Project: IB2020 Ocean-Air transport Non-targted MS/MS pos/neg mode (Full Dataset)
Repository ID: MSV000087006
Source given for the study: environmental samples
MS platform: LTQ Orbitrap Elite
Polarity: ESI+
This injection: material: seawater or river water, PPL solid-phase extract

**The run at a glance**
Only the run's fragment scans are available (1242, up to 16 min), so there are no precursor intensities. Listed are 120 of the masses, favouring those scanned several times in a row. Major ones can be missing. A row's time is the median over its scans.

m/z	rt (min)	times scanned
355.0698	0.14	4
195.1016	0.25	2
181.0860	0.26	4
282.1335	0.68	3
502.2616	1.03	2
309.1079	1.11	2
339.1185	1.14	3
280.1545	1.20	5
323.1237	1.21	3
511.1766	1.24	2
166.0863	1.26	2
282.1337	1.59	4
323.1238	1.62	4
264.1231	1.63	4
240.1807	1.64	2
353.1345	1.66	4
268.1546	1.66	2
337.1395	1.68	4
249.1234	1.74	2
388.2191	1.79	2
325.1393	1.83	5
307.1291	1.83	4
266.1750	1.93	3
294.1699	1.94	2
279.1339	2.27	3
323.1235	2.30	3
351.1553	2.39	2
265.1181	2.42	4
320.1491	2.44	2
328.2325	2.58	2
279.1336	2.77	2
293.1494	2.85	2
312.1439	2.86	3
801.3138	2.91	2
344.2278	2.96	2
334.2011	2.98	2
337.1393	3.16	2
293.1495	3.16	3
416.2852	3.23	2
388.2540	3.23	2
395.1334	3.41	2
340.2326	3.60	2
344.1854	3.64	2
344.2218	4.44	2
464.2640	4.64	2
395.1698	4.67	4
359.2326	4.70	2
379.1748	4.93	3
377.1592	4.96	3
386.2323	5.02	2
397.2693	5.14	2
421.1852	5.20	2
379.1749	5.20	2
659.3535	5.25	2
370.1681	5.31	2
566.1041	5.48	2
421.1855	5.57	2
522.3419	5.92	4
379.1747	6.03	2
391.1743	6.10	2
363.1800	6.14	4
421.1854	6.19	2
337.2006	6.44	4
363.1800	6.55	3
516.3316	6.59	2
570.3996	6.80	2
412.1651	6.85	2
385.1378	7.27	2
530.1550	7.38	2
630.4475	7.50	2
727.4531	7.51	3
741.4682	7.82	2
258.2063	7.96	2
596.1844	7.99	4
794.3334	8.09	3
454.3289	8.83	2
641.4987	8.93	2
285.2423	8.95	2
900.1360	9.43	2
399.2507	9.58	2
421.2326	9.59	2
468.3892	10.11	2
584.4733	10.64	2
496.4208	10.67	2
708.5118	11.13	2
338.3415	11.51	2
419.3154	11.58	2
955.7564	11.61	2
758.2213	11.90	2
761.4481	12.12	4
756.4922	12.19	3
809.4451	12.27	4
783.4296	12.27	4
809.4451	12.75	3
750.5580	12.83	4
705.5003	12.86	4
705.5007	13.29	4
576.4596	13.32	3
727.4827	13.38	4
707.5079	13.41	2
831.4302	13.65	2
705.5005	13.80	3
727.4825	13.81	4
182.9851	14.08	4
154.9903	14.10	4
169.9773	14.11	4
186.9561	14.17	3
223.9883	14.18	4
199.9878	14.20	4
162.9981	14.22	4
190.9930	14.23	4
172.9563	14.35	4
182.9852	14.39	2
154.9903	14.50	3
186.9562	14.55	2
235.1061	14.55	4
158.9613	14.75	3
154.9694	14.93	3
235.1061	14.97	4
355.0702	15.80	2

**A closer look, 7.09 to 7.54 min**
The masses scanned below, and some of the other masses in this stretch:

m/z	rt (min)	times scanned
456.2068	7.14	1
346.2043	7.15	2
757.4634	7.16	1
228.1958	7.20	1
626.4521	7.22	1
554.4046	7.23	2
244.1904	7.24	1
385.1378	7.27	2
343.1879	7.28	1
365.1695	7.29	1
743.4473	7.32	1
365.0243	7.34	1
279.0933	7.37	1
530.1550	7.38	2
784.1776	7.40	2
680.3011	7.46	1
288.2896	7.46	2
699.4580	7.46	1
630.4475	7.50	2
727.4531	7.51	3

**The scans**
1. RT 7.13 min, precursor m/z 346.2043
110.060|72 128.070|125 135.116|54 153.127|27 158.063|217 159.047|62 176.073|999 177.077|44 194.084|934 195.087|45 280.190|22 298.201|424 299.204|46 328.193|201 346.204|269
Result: Best ion formula, uncertain: C17H32NO4S+.
Assigned peaks: m/z 346.204 C17H32NO4S+ (precursor); m/z 328.193 C17H30NO3S+ (H2O lost); m/z 298.201 C16H28NO4+ (CH4S lost); m/z 194.084 C7H16NO3S+; m/z 176.073 C7H14NO2S+; m/z 159.047 C7H11O2S+; m/z 158.063 C7H12NOS+; m/z 135.116 C10H15+; m/z 128.070 C6H10NO2+; m/z 110.060 C6H8NO+

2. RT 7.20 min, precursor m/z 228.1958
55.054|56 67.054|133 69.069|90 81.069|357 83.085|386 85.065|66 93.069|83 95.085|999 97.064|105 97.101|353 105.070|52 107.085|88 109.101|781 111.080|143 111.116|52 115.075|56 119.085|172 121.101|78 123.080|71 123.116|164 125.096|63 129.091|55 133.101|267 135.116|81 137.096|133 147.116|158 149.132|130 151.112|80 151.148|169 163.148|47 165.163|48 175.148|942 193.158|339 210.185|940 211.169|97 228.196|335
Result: Composition C13H26NO2+; not identified further.
Assigned peaks: m/z 228.196 C13H26NO2+ (precursor); m/z 211.169 C13H23O2+ (NH3 lost); m/z 210.185 C13H24NO+ (H2O lost); m/z 193.158 C13H21O+ (H2O + NH3 lost); m/z 175.148 C13H19+ (2 H2O + NH3 lost); m/z 165.163 C12H21+ (CH5NO2 lost); m/z 163.148 C12H19+; m/z 151.148 C11H19+ (C2H7NO2 lost); m/z 151.112 C10H15O+; m/z 149.132 C11H17+; m/z 147.116 C11H15+; m/z 135.116 C10H15+; m/z 133.101 C10H13+; m/z 129.091 C7H13O2+ (C6H13N lost); m/z 125.096 C8H13O+; m/z 123.116 C9H15+; m/z 123.080 C8H11O+; m/z 121.101 C9H13+; m/z 119.085 C9H11+; m/z 115.075 C6H11O2+; m/z 111.116 C8H15+; m/z 111.080 C7H11O+; m/z 109.101 C8H13+; m/z 107.085 C8H11+; m/z 105.070 C8H9+; m/z 97.101 C7H13+; m/z 97.064 C6H9O+; m/z 95.085 C7H11+; m/z 93.069 C7H9+; m/z 85.065 C5H9O+; m/z 83.085 C6H11+; m/z 81.069 C6H9+; m/z 69.069 C5H9+; m/z 67.054 C5H7+; m/z 55.054 C4H7+

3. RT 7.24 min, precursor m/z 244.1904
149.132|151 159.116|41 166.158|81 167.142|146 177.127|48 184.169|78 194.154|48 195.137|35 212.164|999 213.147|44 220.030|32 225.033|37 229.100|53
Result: Ion C13H26NO3+, likely [M+H]+ of C13H25NO3; structure open.
Assigned peaks: m/z 213.147 C12H21O3+ (CH5N lost); m/z 212.164 C12H22NO2+ (CH4O lost); m/z 194.154 C12H20NO+; m/z 184.169 C11H22NO+ (C2H4O2 lost); m/z 177.127 C12H17O+; m/z 167.142 C11H19O+ (C2H7NO2 lost); m/z 166.158 C11H20N+ (C2H6O3 lost); m/z 159.116 C12H15+; m/z 149.132 C11H17+

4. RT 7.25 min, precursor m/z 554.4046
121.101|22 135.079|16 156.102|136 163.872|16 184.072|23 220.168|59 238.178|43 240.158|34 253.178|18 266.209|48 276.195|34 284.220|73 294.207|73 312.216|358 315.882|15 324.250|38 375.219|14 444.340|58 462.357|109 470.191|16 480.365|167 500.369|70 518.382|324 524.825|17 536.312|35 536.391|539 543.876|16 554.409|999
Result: Precursor loses H2O to 536.391, 2 H2O to 518.382. Small ions: 156.102 C8H14NO2+. No confident formula. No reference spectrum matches.

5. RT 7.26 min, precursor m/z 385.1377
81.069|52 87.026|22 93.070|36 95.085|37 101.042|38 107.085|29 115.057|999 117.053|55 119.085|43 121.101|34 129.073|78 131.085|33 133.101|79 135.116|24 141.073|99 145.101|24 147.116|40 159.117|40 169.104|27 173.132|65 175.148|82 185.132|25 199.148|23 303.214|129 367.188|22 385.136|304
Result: Small ions: 173.132 C13H17+, 133.101 C10H13+, 81.069 C6H9+. No confident formula. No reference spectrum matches.

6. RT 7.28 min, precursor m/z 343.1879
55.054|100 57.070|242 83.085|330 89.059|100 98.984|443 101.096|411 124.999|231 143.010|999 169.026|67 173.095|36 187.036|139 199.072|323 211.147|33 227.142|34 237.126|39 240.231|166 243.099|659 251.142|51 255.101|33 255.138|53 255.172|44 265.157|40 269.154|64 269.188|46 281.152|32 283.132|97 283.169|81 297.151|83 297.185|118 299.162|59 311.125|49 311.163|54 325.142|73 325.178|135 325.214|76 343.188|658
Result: Ion C14H32O7P+, likely [M+H]+ of C14H31O7P; structure open.
Assigned peaks: m/z 343.188 C14H32O7P+ (precursor); m/z 243.099 C8H20O6P+; m/z 199.072 C6H16O5P+; m/z 187.036 C4H12O6P+; m/z 169.026 C4H10O5P+; m/z 143.010 C2H8O5P+; m/z 124.999 C2H6O4P+; m/z 101.096 C6H13O+; m/z 98.984 H4O4P+; m/z 89.059 C4H9O2+; m/z 83.085 C6H11+; m/z 57.070 C4H9+; m/z 55.054 C4H7+

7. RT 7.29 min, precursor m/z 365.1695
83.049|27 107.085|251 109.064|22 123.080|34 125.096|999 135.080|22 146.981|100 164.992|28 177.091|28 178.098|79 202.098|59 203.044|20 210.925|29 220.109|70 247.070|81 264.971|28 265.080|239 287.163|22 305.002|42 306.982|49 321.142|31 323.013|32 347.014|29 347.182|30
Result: Appears at about the same time as scan 6, and the two masses fit one molecule, C14H31O7P, as [M+H]+ there and [M+Na]+ here. The ion is then C14H31NaO7P+.
Assigned peaks: m/z 265.080 C8H19NaO6P+; m/z 247.070 C8H17NaO5P+; m/z 146.981 C2H5NaO4P+; m/z 125.096 C8H13O+; m/z 107.085 C8H11+
Ranked candidates for C14H31O7P [M+Na]+: bis(2-butoxyethyl) 2-hydroxyethyl phosphate, CCCCOCCOP(=O)(OCCO)OCCOCCCC: 35%; not listed: 65%

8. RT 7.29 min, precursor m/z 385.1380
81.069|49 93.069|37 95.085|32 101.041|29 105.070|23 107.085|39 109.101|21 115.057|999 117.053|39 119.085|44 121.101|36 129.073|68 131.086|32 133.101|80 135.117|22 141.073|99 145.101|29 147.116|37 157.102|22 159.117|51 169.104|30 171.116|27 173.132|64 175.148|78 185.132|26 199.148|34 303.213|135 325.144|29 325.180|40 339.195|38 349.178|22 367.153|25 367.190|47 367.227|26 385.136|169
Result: Small ions: 173.132 C13H17+, 159.117 C12H15+, 133.101 C10H13+. No confident formula. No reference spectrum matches.

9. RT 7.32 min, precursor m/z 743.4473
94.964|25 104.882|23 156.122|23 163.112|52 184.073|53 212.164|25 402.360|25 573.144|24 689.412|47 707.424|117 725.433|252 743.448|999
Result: Best ion formula, uncertain: C41H63N2O10+.
Assigned peaks: m/z 743.448 C41H63N2O10+ (precursor); m/z 725.433 C41H61N2O9+ (H2O lost); m/z 707.424 C41H59N2O8+ (2 H2O lost); m/z 689.412 C41H57N2O7+ (3 H2O lost); m/z 402.360 C26H46N2O+•; m/z 212.164 C12H22NO2+; m/z 163.112 C11H15O+

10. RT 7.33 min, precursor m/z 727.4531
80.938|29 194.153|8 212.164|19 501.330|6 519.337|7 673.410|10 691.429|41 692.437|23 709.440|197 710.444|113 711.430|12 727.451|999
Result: Ion C41H63N2O9+, likely [M+H]+ of C41H62N2O9; structure open.
Assigned peaks: m/z 727.451 C41H63N2O9+ (precursor); m/z 709.440 C41H61N2O8+ (H2O lost); m/z 692.437 C41H60N2O7+•; m/z 691.429 C41H59N2O7+ (2 H2O lost); m/z 212.164 C12H22NO2+

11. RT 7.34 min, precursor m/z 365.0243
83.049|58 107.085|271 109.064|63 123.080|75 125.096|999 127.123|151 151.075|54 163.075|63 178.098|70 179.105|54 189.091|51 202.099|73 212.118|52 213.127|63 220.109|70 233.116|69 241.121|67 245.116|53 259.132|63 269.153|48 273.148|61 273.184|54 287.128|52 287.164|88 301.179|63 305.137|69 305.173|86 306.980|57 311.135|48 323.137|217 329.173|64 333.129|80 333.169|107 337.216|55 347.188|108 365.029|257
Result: Small ions: 151.075 C9H11O2+, 127.123 C7H15N2+, 125.096 C8H13O+, 123.080 C8H11O+, 109.064 C7H9O+, 107.085 C8H11+, 83.049 C5H7O+. No confident formula. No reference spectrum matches.

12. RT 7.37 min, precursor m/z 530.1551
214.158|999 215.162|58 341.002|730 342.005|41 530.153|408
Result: Formula candidates: C28H24N3O8+ 0.13. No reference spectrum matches.

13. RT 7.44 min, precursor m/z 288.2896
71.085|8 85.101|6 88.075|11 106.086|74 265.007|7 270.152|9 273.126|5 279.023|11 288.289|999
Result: Composition C17H38NO2+; not identified further.
Assigned peaks: m/z 288.289 C17H38NO2+ (precursor); m/z 85.101 C6H13+; m/z 71.085 C5H11+

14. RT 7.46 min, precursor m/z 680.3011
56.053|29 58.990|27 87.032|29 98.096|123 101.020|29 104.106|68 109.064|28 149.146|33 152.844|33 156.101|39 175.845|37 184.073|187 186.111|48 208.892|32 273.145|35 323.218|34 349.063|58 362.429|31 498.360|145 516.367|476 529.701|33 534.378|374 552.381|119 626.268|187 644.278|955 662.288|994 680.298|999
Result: Precursor loses H2O to 662.288, 2 H2O to 644.278, 3 H2O to 626.268. Small ions: 98.096 C6H12N+. No confident formula. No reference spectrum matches.

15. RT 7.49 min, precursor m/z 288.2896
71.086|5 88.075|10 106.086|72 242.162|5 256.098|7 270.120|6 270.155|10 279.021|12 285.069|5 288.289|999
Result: Composition C17H38NO2+; not identified further. This scan alone may not settle the call.
Assigned peaks: m/z 288.289 C17H38NO2+ (precursor); m/z 106.086 C4H12NO2+; m/z 88.075 C4H10NO+; m/z 71.086 C5H11+

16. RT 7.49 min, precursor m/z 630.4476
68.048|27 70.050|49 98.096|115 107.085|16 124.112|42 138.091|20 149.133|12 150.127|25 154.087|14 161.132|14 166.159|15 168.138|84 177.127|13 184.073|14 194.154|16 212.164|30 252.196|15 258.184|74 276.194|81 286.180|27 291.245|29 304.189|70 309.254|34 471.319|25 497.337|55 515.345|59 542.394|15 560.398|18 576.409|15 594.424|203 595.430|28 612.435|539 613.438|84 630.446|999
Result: Composition C36H60N3O6+; not identified further.
Assigned peaks: m/z 630.446 C36H60N3O6+ (precursor); m/z 612.435 C36H58N3O5+ (H2O lost); m/z 594.424 C36H56N3O4+ (2 H2O lost); m/z 515.345 C30H47N2O5+; m/z 497.337 C30H45N2O4+; m/z 471.319 C28H43N2O4+; m/z 304.189 C18H26NO3+; m/z 286.180 C18H24NO2+; m/z 276.194 C17H26NO2+; m/z 258.184 C17H24NO+; m/z 212.164 C12H22NO2+; m/z 168.138 C10H18NO+; m/z 150.127 C10H16N+; m/z 124.112 C8H14N+; m/z 98.096 C6H12N+; m/z 68.048 C4H6N+

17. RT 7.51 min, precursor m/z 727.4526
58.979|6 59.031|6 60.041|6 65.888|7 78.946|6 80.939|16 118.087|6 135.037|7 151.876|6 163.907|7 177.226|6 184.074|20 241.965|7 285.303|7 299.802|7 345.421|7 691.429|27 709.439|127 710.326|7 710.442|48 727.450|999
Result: Ion C41H63N2O9+, likely [M+H]+ of C41H62N2O9; structure open. This scan alone may not settle the call.
Assigned peaks: m/z 727.450 C41H63N2O9+ (precursor); m/z 709.439 C41H61N2O8+ (H2O lost); m/z 691.429 C41H59N2O7+ (2 H2O lost)

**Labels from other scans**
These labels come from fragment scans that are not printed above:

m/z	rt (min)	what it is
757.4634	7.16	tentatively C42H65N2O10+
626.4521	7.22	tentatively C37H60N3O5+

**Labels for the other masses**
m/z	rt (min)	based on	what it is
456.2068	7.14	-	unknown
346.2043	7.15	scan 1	tentatively C17H32NO4S+
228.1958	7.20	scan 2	C13H26NO2+
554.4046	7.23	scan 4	unknown
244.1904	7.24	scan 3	probably C13H25NO3 [M+H]+
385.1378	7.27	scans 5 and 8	unknown
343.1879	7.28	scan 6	probably C14H31O7P [M+H]+
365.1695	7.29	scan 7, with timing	probably [M+Na]+ of the molecule that gives 343.1879 (C14H31O7P)
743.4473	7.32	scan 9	tentatively C41H63N2O10+
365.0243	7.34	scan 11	unknown
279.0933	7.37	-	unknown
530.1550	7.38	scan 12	unknown
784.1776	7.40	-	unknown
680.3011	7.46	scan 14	unknown
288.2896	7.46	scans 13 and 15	C17H38NO2+
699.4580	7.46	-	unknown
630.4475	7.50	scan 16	C36H60N3O6+
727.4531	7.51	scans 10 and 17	probably C41H62N2O9 [M+H]+

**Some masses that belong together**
- At 7.28 min, 2 masses probably come from one molecule, C14H31O7P: 343.1879 [M+H]+ and 365.1695 [M+Na]+.